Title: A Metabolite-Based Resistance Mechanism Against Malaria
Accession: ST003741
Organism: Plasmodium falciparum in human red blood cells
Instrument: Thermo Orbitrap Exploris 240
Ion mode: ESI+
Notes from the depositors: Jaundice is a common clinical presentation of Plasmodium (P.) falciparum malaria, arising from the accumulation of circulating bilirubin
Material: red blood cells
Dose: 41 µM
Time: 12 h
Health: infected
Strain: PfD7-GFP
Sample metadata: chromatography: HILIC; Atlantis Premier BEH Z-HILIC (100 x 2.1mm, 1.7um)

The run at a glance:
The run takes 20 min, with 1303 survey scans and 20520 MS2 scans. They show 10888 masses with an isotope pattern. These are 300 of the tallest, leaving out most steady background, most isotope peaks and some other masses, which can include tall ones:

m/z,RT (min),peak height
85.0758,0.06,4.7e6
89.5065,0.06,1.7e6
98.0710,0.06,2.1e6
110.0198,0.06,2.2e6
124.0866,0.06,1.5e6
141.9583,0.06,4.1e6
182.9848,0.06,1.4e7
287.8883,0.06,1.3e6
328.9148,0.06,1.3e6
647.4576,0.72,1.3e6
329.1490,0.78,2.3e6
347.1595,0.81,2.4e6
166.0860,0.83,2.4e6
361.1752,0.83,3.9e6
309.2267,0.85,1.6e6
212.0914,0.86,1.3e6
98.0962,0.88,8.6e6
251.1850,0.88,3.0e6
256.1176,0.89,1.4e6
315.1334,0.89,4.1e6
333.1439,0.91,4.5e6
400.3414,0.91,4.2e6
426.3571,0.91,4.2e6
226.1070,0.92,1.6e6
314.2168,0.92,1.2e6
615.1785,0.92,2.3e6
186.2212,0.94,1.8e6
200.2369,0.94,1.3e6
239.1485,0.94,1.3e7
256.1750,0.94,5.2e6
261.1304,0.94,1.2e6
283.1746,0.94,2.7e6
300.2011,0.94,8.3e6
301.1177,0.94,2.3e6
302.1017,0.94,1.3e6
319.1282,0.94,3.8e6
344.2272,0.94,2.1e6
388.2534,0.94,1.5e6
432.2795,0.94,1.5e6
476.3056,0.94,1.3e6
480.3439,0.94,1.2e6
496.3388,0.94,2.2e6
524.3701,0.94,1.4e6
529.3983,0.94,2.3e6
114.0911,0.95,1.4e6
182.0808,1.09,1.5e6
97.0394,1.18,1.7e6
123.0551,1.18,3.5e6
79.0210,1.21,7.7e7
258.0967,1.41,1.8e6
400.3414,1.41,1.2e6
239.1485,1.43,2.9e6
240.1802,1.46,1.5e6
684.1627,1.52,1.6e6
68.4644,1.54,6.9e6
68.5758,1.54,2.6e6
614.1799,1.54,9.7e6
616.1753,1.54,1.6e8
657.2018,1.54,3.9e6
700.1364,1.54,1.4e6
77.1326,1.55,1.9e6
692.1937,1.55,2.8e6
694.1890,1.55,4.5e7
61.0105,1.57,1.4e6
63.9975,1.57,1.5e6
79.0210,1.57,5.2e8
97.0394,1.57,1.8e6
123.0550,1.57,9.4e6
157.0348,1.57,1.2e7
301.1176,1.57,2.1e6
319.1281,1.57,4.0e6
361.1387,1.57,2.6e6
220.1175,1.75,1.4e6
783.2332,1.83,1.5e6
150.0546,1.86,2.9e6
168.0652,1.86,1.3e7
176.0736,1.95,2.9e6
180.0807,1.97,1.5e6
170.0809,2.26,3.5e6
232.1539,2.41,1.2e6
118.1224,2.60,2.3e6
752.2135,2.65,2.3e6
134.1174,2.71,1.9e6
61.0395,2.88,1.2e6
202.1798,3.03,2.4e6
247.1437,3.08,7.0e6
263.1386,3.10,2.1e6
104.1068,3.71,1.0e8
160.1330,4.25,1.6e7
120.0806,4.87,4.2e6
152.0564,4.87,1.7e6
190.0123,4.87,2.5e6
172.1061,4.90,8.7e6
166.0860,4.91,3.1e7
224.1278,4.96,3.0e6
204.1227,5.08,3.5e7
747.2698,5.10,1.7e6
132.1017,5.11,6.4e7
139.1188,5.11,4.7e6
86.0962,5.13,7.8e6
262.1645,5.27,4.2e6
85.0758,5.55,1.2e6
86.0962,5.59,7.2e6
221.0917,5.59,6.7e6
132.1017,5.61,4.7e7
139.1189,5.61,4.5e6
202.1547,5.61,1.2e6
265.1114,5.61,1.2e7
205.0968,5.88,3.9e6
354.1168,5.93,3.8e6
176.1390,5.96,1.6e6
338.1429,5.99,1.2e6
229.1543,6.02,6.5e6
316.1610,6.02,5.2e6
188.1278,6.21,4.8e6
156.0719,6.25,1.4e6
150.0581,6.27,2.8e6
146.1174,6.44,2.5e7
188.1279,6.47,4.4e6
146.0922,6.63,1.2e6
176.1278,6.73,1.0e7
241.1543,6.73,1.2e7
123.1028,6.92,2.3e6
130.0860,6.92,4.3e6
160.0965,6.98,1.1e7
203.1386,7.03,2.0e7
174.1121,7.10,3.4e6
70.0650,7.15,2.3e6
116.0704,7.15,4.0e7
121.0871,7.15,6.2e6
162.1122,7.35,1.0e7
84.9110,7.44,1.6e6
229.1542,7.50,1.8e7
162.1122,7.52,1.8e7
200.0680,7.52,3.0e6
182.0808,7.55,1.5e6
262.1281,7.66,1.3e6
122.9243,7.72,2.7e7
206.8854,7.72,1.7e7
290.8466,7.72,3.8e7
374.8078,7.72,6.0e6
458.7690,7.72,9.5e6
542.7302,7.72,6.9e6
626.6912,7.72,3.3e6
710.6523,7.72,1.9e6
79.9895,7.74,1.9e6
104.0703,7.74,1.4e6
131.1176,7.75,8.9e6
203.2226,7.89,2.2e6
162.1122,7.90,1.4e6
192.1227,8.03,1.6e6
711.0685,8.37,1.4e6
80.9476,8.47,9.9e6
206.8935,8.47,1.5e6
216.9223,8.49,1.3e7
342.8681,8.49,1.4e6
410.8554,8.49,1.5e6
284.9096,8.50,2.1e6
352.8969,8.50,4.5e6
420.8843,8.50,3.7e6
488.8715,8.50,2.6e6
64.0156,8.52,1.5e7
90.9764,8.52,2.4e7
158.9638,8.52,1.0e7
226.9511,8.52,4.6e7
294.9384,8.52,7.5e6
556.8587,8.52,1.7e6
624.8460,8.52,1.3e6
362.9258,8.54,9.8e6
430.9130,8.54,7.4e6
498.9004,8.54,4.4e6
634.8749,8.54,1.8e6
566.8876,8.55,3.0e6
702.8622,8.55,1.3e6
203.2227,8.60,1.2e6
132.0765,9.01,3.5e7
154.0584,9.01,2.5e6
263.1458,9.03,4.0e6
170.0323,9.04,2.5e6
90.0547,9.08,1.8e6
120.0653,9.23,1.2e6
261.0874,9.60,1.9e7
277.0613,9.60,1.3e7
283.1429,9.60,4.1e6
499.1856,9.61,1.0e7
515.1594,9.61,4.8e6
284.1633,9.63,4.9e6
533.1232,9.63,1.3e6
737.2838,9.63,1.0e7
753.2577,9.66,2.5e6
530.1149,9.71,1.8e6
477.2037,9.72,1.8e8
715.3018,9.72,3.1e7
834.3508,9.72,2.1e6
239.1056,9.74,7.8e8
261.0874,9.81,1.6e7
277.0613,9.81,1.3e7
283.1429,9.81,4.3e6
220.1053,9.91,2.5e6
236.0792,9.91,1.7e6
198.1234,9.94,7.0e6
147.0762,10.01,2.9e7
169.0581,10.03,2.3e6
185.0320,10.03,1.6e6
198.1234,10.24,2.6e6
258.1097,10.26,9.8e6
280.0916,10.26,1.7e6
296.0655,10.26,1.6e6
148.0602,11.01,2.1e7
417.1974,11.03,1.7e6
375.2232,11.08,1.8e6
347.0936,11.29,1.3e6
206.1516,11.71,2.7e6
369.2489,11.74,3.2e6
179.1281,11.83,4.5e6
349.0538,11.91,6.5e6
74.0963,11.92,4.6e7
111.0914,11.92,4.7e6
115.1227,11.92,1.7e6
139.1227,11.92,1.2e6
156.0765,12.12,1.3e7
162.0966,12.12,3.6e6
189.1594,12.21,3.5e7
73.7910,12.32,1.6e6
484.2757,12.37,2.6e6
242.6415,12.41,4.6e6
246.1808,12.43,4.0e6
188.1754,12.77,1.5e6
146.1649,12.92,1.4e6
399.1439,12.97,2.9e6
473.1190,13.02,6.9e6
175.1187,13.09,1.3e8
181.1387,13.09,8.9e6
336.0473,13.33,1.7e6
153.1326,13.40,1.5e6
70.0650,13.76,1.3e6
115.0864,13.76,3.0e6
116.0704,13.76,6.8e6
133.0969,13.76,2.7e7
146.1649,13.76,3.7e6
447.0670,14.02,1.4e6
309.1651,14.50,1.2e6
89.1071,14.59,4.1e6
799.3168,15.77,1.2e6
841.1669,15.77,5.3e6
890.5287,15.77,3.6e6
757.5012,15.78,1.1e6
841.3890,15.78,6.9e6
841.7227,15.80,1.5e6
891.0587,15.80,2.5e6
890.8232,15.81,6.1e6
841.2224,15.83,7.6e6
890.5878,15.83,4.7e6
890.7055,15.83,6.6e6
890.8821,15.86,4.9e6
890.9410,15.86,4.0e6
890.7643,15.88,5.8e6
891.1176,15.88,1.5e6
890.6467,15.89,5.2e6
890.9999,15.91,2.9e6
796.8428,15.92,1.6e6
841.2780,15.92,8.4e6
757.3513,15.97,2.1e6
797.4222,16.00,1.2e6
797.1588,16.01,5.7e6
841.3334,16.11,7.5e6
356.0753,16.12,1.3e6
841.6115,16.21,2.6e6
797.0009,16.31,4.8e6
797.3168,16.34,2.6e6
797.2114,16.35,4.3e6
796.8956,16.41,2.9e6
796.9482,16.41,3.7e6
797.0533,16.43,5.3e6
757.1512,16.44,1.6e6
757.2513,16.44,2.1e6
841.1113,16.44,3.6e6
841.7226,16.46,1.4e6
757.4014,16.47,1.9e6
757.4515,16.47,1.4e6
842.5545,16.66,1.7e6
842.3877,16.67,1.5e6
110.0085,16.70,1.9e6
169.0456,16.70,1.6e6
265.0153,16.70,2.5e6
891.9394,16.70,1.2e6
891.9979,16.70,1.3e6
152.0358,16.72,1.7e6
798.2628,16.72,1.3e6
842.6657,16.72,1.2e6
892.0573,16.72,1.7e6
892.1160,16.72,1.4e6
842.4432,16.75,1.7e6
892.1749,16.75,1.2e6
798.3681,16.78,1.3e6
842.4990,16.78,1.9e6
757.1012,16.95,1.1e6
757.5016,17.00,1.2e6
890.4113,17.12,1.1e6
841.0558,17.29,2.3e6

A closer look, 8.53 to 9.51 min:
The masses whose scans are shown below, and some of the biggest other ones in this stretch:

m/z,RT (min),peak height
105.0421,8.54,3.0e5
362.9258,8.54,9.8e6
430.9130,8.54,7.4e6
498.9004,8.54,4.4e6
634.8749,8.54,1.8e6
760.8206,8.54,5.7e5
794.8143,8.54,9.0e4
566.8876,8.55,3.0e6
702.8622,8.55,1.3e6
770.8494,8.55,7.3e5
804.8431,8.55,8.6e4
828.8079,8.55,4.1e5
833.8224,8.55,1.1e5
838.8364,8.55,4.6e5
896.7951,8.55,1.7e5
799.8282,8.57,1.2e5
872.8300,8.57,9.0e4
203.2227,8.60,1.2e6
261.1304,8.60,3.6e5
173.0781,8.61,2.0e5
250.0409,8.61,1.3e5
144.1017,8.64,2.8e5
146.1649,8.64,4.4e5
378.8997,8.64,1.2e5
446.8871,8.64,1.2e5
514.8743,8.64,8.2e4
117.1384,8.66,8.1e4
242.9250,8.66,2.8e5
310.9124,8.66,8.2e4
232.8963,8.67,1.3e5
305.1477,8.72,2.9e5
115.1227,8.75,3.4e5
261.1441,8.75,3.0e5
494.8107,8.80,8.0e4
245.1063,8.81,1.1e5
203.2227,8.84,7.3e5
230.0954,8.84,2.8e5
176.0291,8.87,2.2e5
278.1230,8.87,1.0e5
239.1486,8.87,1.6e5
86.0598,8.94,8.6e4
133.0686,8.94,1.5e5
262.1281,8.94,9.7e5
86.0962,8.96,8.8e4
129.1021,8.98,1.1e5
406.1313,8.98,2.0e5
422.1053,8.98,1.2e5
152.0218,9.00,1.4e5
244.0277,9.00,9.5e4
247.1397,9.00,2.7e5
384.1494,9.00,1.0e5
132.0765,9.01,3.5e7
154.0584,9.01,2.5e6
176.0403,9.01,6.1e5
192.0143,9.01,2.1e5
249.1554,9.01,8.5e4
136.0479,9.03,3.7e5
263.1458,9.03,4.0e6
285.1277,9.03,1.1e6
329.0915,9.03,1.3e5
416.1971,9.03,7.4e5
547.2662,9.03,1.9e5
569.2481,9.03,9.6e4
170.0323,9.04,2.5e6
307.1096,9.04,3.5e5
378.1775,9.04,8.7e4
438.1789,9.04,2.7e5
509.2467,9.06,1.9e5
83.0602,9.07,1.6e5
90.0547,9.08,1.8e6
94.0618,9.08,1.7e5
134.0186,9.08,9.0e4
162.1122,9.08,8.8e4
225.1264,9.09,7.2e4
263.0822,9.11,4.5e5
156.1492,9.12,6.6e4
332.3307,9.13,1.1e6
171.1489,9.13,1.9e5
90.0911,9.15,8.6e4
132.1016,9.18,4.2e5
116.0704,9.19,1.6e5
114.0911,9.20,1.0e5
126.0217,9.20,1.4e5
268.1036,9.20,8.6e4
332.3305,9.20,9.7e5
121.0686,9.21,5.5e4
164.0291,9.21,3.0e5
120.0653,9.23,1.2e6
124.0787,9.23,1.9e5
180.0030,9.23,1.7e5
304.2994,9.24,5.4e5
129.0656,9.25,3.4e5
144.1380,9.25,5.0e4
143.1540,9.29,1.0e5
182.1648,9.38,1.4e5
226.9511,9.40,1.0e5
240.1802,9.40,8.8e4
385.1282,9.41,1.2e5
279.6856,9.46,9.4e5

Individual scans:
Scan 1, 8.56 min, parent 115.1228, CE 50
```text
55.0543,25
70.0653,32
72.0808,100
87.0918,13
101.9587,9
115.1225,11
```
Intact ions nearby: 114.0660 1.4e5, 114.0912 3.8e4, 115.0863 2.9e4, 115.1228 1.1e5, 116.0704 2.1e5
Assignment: Likely formula C6H14N2 ([M+H]+, ion C6H15N2+). Estimated probability 0.74.
Structure candidates for C6H14N2 [M+H]+, most likely first:
2,4,5-trimethylimidazolidine, CC1NC(C)C(C)N1 (0.05)
2-methyl-1,3-diazepane, CC1NCCCCN1 (0.04)
N'-ethenylbutane-1,4-diamine, C=CNCCCCN (0.04)
2-(aziridin-1-yl)-2-methylpropan-1-amine, CC(C)(CN)N1CC1 (0.03)
none of these (0.84)
Peaks:
55.0543 C4H7+ (loss of C2H8N2)
70.0653 C4H8N+ (loss of C2H7N)
72.0808 C4H10N+ (loss of C2H5N)
87.0918 C4H11N2+ (loss of C2H4)
115.1225 C6H15N2+ precursor

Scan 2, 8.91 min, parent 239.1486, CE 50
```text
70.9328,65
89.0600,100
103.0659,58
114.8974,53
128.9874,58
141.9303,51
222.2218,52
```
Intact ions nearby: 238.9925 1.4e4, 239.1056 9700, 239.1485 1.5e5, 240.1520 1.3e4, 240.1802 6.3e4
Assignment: Ion formula probably C10H23O6+. Some main peaks are unassigned, so the spectrum may be mixed.

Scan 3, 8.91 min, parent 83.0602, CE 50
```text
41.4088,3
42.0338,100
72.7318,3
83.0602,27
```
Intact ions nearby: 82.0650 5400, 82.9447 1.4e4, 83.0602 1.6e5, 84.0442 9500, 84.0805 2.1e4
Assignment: The ion is C4H7N2+. This scan alone may not settle the call. Estimated probability 0.97.
Peaks:
42.0338 C2H4N+ (loss of C2H3N)
83.0602 C4H7N2+ precursor

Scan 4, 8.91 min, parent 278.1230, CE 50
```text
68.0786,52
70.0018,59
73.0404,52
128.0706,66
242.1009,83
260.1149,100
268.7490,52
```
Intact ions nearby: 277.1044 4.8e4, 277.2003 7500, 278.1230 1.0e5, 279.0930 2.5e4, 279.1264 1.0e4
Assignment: Ion formula probably C11H20NO7+.

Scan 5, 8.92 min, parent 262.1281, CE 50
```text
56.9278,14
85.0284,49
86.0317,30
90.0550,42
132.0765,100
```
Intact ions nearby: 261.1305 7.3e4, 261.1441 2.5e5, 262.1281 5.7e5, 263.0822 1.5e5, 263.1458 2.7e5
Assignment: The ion is C11H20NO6+. This scan alone may not settle the call. Some main peaks are unassigned, so the spectrum may be mixed.

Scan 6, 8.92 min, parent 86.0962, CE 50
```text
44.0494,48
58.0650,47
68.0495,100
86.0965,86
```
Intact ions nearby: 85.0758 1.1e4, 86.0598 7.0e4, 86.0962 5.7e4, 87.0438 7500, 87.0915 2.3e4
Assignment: Likely formula C5H11N ([M+H]+, ion C5H12N+). The spectrum may be mixed.

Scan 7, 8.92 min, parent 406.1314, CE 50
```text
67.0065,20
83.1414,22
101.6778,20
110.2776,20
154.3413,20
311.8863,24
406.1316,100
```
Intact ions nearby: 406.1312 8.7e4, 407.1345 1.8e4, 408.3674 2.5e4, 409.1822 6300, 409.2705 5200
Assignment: The ion is C14H25NNaO11+. This scan alone may not settle the call.

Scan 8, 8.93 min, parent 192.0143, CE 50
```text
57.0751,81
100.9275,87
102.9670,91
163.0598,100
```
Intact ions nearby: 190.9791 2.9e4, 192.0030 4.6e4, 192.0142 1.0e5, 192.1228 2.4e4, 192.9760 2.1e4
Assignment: Ion formula probably C4H8KN3NaO2+. Another ion of the same compound would help confirm this. Some main peaks are unassigned, so the spectrum may be mixed.

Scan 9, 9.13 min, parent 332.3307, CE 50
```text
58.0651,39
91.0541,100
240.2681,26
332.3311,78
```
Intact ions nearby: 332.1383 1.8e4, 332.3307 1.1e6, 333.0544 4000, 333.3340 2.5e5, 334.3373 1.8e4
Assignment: [M]+ of C23H42N: Benzyl-dimethyl-tetradecylammonium, CCCCCCCCCCCCCC[N+](C)(C)Cc1ccccc1, or an isomer much like it. Estimated probability 0.97. Class: Benzene and substituted derivatives.
Peaks:
58.0651 C3H8N+
91.0541 C7H7+
240.2681 C16H34N+ (loss of C7H8)
332.3311 C23H42N+ precursor

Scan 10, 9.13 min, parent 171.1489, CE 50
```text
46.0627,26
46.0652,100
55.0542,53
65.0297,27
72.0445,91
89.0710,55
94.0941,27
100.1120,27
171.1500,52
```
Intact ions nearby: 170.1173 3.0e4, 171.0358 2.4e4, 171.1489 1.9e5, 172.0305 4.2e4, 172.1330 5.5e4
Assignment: Likely formula C9H18N2O ([M+H]+, ion C9H19N2O+). Estimated probability 0.98.
Peaks:
46.0652 C2H8N+ (loss of C7H11NO)
55.0542 C4H7+ (loss of C5H12N2O)
72.0445 C3H6NO+ (loss of C6H13N)
89.0710 C3H9N2O+ (loss of C6H10)
100.1120 C6H14N+ (loss of C3H5NO)
171.1500 C9H19N2O+ precursor

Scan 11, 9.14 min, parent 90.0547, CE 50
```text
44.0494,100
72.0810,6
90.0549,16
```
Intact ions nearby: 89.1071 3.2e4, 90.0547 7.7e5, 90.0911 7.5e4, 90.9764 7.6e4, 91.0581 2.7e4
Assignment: The ion is C3H8NO2+. Possibly formed in the source. Estimated probability 0.99.
Peaks:
44.0494 C2H6N+ (loss of CH2O2)
90.0549 C3H8NO2+ precursor

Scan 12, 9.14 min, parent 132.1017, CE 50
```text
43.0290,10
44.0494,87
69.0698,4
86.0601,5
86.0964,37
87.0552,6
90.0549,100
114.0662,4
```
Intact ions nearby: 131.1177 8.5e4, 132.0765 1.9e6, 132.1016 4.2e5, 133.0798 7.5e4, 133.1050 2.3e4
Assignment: Likely formula C6H13NO2 ([M+H]+, ion C6H14NO2+). Estimated probability 0.99. Class: Carboxylic acids and derivatives.
Structure candidates for C6H13NO2 [M+H]+, most likely first:
2-(propan-2-ylamino)propanoic acid, CC(C)NC(C)C(=O)O (0.18)
Leucine, CC(C)CC(N)C(=O)O (0.04)
none of these (0.78)
Peaks:
44.0494 C2H6N+ (loss of C4H8O2)
86.0601 C4H8NO+ (loss of C2H6O)
86.0964 C5H12N+ (loss of CH2O2)
90.0549 C3H8NO2+ (loss of C3H6)

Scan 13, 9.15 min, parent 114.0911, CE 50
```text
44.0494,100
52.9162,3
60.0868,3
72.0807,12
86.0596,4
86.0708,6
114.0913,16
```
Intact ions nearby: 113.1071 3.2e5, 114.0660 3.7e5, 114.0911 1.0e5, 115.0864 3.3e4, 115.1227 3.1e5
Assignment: The ion is C6H12NO+. Estimated probability 0.97.
Peaks:
44.0494 C2H6N+ (loss of C4H6O)
72.0807 C4H10N+ (loss of C2H2O)
86.0596 C4H8NO+ (loss of C2H4)
114.0913 C6H12NO+ precursor

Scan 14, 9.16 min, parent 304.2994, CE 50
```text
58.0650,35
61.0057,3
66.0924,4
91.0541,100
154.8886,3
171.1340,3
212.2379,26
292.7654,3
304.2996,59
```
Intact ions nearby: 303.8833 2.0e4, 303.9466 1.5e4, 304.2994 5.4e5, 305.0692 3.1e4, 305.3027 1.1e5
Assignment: [M]+ of C21H38N: Benzododecinium, CCCCCCCCCCCC[N+](C)(C)Cc1ccccc1, or an isomer much like it. Estimated probability 0.97. Class: Benzene and substituted derivatives.
Peaks:
58.0650 C3H8N+
91.0541 C7H7+
212.2379 C14H30N+ (loss of C7H8)
304.2996 C21H38N+ precursor

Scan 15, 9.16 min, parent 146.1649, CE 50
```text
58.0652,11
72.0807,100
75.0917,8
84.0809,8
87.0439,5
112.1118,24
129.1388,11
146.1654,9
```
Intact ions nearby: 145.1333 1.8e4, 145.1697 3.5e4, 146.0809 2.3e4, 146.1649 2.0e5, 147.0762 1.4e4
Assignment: Neutral formula C7H19N3 ([M+H]+); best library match spermidine, SMILES C(CCCN)NCCCN. Class: Organonitrogen compounds.
Peaks:
58.0652 C3H8N+ (loss of C4H12N2)
72.0807 C4H10N+ from *CCCCN
75.0917 C3H11N2+ (loss of C4H9N)
129.1388 C7H17N2+ (loss of NH3)
146.1654 C7H20N3+ precursor

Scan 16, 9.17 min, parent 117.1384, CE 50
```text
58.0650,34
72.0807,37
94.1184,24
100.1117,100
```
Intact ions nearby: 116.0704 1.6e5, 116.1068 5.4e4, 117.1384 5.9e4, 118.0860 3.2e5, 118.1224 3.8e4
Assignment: Likely formula C6H16N2 ([M+H]+, ion C6H17N2+). Estimated probability 0.96. Class: Organonitrogen compounds.
Peaks:
58.0650 C3H8N+ (loss of C3H9N)
72.0807 C4H10N+ (loss of C2H7N)
100.1117 C6H14N+ (loss of NH3)

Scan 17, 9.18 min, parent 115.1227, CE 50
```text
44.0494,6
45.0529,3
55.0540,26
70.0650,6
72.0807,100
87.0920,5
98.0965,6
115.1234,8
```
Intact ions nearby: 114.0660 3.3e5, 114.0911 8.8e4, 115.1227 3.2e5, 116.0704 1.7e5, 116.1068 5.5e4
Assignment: Likely formula C6H14N2 ([M+H]+, ion C6H15N2+). Estimated probability 0.74.
Structure candidates for C6H14N2 [M+H]+, most likely first:
2,4,5-trimethylimidazolidine, CC1NC(C)C(C)N1 (0.05)
2-methyl-1,3-diazepane, CC1NCCCCN1 (0.04)
N'-ethenylbutane-1,4-diamine, C=CNCCCCN (0.04)
2-(aziridin-1-yl)-2-methylpropan-1-amine, CC(C)(CN)N1CC1 (0.03)
none of these (0.84)
Peaks:
44.0494 C2H6N+ (loss of C4H9N)
55.0540 C4H7+ (loss of C2H8N2)
70.0650 C4H8N+ (loss of C2H7N)
72.0807 C4H10N+ (loss of C2H5N)
87.0920 C4H11N2+ (loss of C2H4)
98.0965 C6H12N+ (loss of NH3)
115.1234 C6H15N2+ precursor

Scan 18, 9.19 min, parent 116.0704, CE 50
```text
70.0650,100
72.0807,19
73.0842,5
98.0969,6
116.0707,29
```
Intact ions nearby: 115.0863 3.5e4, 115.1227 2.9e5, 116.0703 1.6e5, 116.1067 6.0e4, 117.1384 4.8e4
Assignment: Best structure, with high confidence: Proline, O=C(O)C1CCCN1 (C5H9NO2, [M+H]+). Estimated probability 0.96. Class: Carboxylic acids and derivatives.
Structure candidates for C5H9NO2 [M+H]+, most likely first:
Proline, O=C(O)C1CCCN1 (0.96)
none of these (0.04)
Peaks:
70.0650 C4H8N+ pyrrolinium (proline/pyrrolidine immonium)
72.0807 C4H10N+ (loss of CO2)
116.0707 C5H10NO2+ precursor

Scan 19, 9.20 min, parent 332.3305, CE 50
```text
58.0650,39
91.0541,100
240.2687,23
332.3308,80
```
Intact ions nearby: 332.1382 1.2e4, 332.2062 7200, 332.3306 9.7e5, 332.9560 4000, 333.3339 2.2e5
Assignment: The ion is C23H42N+. Estimated probability 1.00. Class: Benzene and substituted derivatives.
Peaks:
58.0650 C3H8N+
91.0541 C7H7+
240.2687 C16H34N+ (loss of C7H8)
332.3308 C23H42N+ precursor

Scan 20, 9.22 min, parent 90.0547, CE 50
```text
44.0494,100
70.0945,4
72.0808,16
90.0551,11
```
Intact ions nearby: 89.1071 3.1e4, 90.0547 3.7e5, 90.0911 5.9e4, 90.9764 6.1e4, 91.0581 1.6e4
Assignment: The ion is C3H8NO2+. Possibly formed in the source. Estimated probability 1.00.
Peaks:
44.0494 C2H6N+ (loss of CH2O2)
90.0551 C3H8NO2+ precursor

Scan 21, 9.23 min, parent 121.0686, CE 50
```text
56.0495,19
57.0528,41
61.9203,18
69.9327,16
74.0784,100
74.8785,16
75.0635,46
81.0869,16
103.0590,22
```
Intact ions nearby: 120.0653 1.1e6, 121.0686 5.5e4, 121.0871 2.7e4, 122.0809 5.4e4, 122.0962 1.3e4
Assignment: Ion formula probably C4H10NO3+. The selected precursor is its M+1 isotope peak.

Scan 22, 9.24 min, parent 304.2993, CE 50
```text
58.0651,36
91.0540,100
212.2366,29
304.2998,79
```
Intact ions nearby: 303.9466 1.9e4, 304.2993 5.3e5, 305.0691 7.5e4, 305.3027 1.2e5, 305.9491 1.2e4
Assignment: [M]+ of C21H38N: Benzododecinium, CCCCCCCCCCCC[N+](C)(C)Cc1ccccc1, or an isomer much like it. Estimated probability 0.97. Class: Benzene and substituted derivatives.
Peaks:
58.0651 C3H8N+
91.0540 C7H7+
212.2366 C14H30N+ (loss of C7H8)
304.2998 C21H38N+ precursor

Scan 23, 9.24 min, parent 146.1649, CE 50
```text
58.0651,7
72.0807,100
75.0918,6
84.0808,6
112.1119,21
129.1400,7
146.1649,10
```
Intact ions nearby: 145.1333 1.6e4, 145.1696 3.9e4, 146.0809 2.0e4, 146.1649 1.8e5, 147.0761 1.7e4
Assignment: Putatively spermidine (C7H19N3, [M+H]+): NCCCCNCCCN. Belongs to Organic nitrogen compounds / Organonitrogen compounds.
Peaks:
58.0651 C3H8N+ (loss of C4H12N2)
72.0807 C4H10N+ from *CCCCN
75.0918 C3H11N2+ (loss of C4H9N)
146.1649 C7H20N3+ precursor

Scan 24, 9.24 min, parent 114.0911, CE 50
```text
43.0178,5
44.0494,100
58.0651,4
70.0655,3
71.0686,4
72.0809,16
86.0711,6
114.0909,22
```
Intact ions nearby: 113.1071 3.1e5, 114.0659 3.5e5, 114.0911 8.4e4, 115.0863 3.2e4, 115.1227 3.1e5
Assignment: The ion is C6H12NO+. Estimated probability 0.97.
Peaks:
43.0178 C2H3O+ (loss of C4H9N)
44.0494 C2H6N+ (loss of C4H6O)
58.0651 C3H8N+ (loss of C3H4O)
72.0809 C4H10N+ (loss of C2H2O)
114.0909 C6H12NO+ precursor

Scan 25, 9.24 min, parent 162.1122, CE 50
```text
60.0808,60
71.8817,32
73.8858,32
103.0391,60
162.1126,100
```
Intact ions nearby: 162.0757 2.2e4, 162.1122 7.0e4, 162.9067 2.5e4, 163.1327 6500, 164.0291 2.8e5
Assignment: The ion is C7H16NO3+. Estimated probability 1.00.
Peaks:
60.0808 C3H10N+ (loss of C4H6O3)
103.0391 C4H7O3+ (loss of C3H9N)
162.1126 C7H16NO3+ precursor

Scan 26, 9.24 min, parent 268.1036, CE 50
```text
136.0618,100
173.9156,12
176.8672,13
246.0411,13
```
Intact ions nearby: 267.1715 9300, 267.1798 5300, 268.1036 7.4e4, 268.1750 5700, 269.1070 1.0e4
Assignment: The ion is C10H14N5O4+. Estimated probability 0.96.
Structure candidates for C10H13N5O4 [M+H]+, most likely first:
2-(hydroxymethyl)-5-(2-imino-1H-purin-9-yl)oxolane-3,4-diol, N=c1nc2c(c[nH]1)ncn2C1OC(CO)C(O)C1O (0.15)
Adenosine, Nc1ncnc2c1ncn2C1OC(CO)C(O)C1O (0.07)
2-(6-aminopurin-9-yl)oxane-3,4,5-triol, Nc1ncnc2c1ncn2C1OCC(O)C(O)C1O (0.05)
none of these (0.73)
Peaks:
136.0618 C5H6N5+ (loss of C5H8O4)

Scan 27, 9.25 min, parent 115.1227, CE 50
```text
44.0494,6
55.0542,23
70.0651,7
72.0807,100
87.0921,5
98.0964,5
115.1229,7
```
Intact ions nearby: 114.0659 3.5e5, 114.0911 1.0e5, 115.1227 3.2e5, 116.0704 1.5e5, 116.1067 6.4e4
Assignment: Likely formula C6H14N2 ([M+H]+, ion C6H15N2+). Estimated probability 0.74.
Structure candidates for C6H14N2 [M+H]+, most likely first:
2,4,5-trimethylimidazolidine, CC1NC(C)C(C)N1 (0.05)
2-methyl-1,3-diazepane, CC1NCCCCN1 (0.04)
N'-ethenylbutane-1,4-diamine, C=CNCCCCN (0.04)
2-(aziridin-1-yl)-2-methylpropan-1-amine, CC(C)(CN)N1CC1 (0.03)
none of these (0.84)
Peaks:
44.0494 C2H6N+ (loss of C4H9N)
55.0542 C4H7+ (loss of C2H8N2)
70.0651 C4H8N+ (loss of C2H7N)
72.0807 C4H10N+ (loss of C2H5N)
87.0921 C4H11N2+ (loss of C2H4)
98.0964 C6H12N+ (loss of NH3)
115.1229 C6H15N2+ precursor

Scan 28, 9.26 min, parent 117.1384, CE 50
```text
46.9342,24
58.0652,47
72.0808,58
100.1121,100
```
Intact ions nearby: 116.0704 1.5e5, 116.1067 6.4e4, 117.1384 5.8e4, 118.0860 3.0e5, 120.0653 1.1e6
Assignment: Likely formula C6H16N2 ([M+H]+, ion C6H17N2+). Estimated probability 0.97. Class: Organonitrogen compounds.
Peaks:
58.0652 C3H8N+ (loss of C3H9N)
72.0808 C4H10N+ (loss of C2H7N)
100.1121 C6H14N+ (loss of NH3)

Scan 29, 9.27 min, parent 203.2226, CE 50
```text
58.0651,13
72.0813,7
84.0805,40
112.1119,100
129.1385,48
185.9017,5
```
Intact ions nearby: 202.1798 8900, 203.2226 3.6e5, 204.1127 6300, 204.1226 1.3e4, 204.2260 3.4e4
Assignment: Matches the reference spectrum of Spermine. Formula C10H26N4, ion [M+H]+, structure NCCCNCCCCNCCCN. (Organic nitrogen compounds / Organonitrogen compounds).
Peaks:
58.0651 C3H8N+ (loss of C7H19N3)
72.0813 C4H10N+ (loss of C6H17N3)
84.0805 C5H10N+
129.1385 C7H17N2+ from *CCCCNCCCN

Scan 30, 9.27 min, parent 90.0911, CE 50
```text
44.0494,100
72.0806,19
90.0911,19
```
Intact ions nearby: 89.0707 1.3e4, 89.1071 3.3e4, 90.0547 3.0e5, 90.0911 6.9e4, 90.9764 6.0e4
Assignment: Likely formula C4H11NO ([M+H]+, ion C4H12NO+). Estimated probability 0.99. Class: Organonitrogen compounds.
Structure candidates for C4H11NO [M+H]+, most likely first:
Dimethylethanolamine, CN(C)CCO (0.40)
2-(ethylamino)ethanol, CCNCCO (0.12)
3-(methylamino)propan-1-ol, CNCCCO (0.04)
none of these (0.44)
Peaks:
44.0494 C2H6N+ (loss of C2H6O)
72.0806 C4H10N+ (loss of H2O)
90.0911 C4H12NO+ precursor

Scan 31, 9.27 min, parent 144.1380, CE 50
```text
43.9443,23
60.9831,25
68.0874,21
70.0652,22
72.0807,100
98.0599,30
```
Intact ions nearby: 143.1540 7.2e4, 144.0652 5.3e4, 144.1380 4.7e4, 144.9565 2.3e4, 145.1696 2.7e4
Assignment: The ion is C8H18NO+. Estimated probability 1.00.
Peaks:
70.0652 C4H8N+ (loss of C4H10O)
72.0807 C4H10N+ (loss of C4H8O)

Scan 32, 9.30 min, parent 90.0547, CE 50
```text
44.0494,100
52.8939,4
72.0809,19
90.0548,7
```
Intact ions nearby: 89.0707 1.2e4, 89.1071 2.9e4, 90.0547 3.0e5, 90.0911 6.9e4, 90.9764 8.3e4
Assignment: The ion is C3H8NO2+. Possibly formed in the source. Estimated probability 1.00.
Peaks:
44.0494 C2H6N+ (loss of CH2O2)
90.0548 C3H8NO2+ precursor

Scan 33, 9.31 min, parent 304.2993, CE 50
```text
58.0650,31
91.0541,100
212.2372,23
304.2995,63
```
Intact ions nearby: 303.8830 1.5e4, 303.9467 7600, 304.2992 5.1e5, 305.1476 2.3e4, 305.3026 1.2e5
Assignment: [M]+ of C21H38N: Benzododecinium, CCCCCCCCCCCC[N+](C)(C)Cc1ccccc1, or an isomer much like it. Estimated probability 0.97. Class: Benzene and substituted derivatives.
Peaks:
58.0650 C3H8N+
91.0541 C7H7+
212.2372 C14H30N+ (loss of C7H8)
304.2995 C21H38N+ precursor

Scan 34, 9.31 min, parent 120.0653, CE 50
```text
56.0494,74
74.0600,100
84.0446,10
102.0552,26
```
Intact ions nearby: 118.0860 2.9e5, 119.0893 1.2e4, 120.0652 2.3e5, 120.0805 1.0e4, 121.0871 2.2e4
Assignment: Likely formula C4H9NO3 ([M+H]+, ion C4H10NO3+). Estimated probability 1.00. Class: Carboxylic acids and derivatives.
Structure candidates for C4H9NO3 [M+H]+, most likely first:
threonine, CC(O)C(N)C(=O)O (0.16)
none of these (0.84)
Peaks:
56.0494 C3H6N+ (loss of CH2O2 + H2O)
74.0600 C3H8NO+ (loss of CH2O2)
84.0446 C4H6NO+ (loss of 2 H2O)
102.0552 C4H8NO2+ (loss of H2O)

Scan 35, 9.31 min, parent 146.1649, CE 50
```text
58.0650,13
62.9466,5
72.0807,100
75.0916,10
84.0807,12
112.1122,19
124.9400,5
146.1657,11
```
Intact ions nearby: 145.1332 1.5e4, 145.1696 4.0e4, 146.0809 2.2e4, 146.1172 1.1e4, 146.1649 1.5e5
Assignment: Likely formula C7H19N3 ([M+H]+, ion C7H20N3+). Estimated probability 0.98. Class: Organonitrogen compounds.
Peaks:
58.0650 C3H8N+ (loss of C4H12N2)
72.0807 C4H10N+ (loss of C3H10N2)
75.0916 C3H11N2+ (loss of C4H9N)
146.1657 C7H20N3+ precursor

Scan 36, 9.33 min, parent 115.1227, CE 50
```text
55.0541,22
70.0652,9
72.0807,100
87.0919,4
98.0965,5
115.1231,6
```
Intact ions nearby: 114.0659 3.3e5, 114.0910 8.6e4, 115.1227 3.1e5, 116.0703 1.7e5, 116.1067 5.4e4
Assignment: Likely formula C6H14N2 ([M+H]+, ion C6H15N2+). Estimated probability 0.74.
Structure candidates for C6H14N2 [M+H]+, most likely first:
2,4,5-trimethylimidazolidine, CC1NC(C)C(C)N1 (0.05)
2-methyl-1,3-diazepane, CC1NCCCCN1 (0.04)
N'-ethenylbutane-1,4-diamine, C=CNCCCCN (0.04)
2-(aziridin-1-yl)-2-methylpropan-1-amine, CC(C)(CN)N1CC1 (0.03)
none of these (0.84)
Peaks:
55.0541 C4H7+ (loss of C2H8N2)
70.0652 C4H8N+ (loss of C2H7N)
72.0807 C4H10N+ (loss of C2H5N)
98.0965 C6H12N+ (loss of NH3)
115.1231 C6H15N2+ precursor

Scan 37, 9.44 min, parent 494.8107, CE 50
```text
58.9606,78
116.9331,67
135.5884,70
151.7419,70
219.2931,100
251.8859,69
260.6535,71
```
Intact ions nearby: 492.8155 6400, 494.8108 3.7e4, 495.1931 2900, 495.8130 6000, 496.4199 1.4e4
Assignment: Reads as inorganic or metal-containing ion. This scan alone may not settle the call. Estimated probability 0.78.

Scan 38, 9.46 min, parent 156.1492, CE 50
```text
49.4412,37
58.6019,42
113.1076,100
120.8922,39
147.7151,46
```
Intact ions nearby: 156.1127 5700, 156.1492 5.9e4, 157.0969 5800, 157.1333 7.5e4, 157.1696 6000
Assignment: The ion is C8H18N3+. This scan alone may not settle the call. Some main peaks are unassigned, so the spectrum may be mixed.

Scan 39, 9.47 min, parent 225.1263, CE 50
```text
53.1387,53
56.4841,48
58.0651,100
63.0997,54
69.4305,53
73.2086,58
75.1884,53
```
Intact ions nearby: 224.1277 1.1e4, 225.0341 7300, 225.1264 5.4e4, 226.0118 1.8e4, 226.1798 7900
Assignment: The ion is C8H21N2O3S+. This scan alone may not settle the call. Some main peaks are unassigned, so the spectrum may be mixed.

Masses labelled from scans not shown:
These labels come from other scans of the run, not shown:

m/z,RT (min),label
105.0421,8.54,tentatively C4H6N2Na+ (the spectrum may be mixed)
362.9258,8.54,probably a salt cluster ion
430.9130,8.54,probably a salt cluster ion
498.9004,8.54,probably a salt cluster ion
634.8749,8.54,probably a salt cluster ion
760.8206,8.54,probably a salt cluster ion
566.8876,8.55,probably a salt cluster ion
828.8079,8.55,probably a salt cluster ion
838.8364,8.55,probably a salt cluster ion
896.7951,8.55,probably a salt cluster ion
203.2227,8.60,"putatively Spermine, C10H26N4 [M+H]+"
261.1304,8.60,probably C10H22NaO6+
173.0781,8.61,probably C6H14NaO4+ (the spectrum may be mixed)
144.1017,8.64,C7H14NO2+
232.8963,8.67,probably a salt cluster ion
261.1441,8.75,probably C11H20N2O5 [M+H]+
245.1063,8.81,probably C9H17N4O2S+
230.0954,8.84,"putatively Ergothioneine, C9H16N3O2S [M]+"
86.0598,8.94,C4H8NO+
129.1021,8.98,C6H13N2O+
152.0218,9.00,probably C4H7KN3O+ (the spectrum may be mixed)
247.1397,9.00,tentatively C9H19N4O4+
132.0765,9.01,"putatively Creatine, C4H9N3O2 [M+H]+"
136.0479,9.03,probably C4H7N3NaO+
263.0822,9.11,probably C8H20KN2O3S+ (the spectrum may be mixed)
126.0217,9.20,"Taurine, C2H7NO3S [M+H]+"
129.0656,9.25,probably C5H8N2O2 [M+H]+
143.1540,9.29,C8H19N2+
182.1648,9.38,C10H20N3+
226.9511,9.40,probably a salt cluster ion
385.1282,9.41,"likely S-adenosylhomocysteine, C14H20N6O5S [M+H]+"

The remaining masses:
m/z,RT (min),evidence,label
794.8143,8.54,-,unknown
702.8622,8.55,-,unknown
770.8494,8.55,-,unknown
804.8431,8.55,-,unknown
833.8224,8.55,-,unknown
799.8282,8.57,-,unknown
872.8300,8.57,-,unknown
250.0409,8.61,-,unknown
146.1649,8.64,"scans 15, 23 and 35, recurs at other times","putatively spermidine, C7H19N3 [M+H]+ (perhaps background, or a peak's tail)"
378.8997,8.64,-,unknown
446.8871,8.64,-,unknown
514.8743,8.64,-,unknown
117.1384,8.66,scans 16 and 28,probably C6H16N2 [M+H]+
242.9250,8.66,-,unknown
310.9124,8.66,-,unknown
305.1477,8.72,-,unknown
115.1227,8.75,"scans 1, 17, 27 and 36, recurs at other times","probably C6H14N2 [M+H]+ (perhaps background, or a peak's tail)"
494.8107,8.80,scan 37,probably an inorganic or metal-containing ion
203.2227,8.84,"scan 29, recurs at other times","putatively Spermine, C10H26N4 [M+H]+ (perhaps background, or a peak's tail)"
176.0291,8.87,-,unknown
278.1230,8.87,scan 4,tentatively C11H20NO7+
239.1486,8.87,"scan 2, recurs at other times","tentatively C10H23O6+ (the spectrum may be mixed) (perhaps background, or a peak's tail)"
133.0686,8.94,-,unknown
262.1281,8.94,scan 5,probably C11H20NO6+ (the spectrum may be mixed)
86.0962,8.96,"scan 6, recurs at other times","probably C5H11N [M+H]+ (the spectrum may be mixed) (perhaps background, or a peak's tail)"
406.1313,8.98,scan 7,"probably C14H25NNaO11+, which with 384.1494 and 422.1053 fits [M+Na]+ of C14H25NO11"
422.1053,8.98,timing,probably [M+K]+ of the molecule that gives 406.1313 (C14H25NO11)
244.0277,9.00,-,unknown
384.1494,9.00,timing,probably [M+H]+ of the molecule that gives 406.1313 (C14H25NO11)
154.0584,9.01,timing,probably [M+Na]+ of the molecule that gives 132.0765 (putatively Creatine)
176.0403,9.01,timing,probably [M+2Na-H]+ of the molecule that gives 132.0765 (putatively Creatine)
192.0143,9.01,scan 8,tentatively C4H8KN3NaO2+ (the spectrum may be mixed)
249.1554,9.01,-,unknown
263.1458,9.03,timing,probably [2M+H]+ of the molecule that gives 132.0765 (putatively Creatine)
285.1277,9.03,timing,probably [2M+Na]+ of the molecule that gives 132.0765 (putatively Creatine)
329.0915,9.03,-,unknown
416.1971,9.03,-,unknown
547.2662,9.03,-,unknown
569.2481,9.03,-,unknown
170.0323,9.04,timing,probably [M+K]+ of the molecule that gives 132.0765 (putatively Creatine)
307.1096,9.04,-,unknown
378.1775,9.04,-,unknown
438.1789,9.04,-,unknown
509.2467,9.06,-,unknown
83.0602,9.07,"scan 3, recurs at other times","probably C4H7N2+ (perhaps background, or a peak's tail)"
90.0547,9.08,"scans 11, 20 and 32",C3H8NO2+
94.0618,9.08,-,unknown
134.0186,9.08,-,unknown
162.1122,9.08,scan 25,C7H16NO3+
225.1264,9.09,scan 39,probably C8H21N2O3S+ (the spectrum may be mixed)
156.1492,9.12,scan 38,probably C8H18N3+ (the spectrum may be mixed)
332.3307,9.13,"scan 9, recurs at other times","Benzyl-dimethyl-tetradecylammonium or an isomer, C23H42N [M]+, usually a lab contaminant (perhaps background, or a peak's tail)"
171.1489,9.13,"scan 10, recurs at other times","probably C9H18N2O [M+H]+ (perhaps background, or a peak's tail)"
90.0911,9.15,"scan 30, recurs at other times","probably C4H11NO [M+H]+ (perhaps background, or a peak's tail)"
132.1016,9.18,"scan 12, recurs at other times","probably C6H13NO2 [M+H]+ (perhaps background, or a peak's tail)"
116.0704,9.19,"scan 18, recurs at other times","Proline, C5H9NO2 [M+H]+ (perhaps background, or a peak's tail)"
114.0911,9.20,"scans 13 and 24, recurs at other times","C6H12NO+ (perhaps background, or a peak's tail)"
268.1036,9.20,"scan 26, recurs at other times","C10H14N5O4+ (perhaps background, or a peak's tail)"
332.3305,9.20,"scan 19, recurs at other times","C23H42N+ (perhaps background, or a peak's tail)"
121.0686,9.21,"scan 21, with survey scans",probably an isotope peak of 120.0653
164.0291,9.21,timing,probably [M+2Na-H]+ of the molecule that gives 120.0653 (C4H9NO3)
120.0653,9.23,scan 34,probably C4H9NO3 [M+H]+
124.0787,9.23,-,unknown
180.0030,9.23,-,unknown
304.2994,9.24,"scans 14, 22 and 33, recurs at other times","Benzododecinium or an isomer, C21H38N [M]+, usually a lab contaminant (perhaps background, or a peak's tail)"
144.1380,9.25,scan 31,C8H18NO+
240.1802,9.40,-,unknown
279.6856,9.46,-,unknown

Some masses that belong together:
- At 8.98 min, 3 masses probably come from one molecule, C14H25NO11: 406.1313 [M+Na]+, 384.1494 [M+H]+ and 422.1053 [M+K]+.
- At 9.01 min, 6 masses probably come from one molecule, putatively Creatine (C4H9N3O2): 132.0765 [M+H]+, 154.0584 [M+Na]+, 170.0323 [M+K]+, 176.0403 [M+2Na-H]+, 263.1458 [2M+H]+ and 285.1277 [2M+Na]+.
- At 9.23 min, 2 masses probably come from one molecule, C4H9NO3: 120.0653 [M+H]+ and 164.0291 [M+2Na-H]+.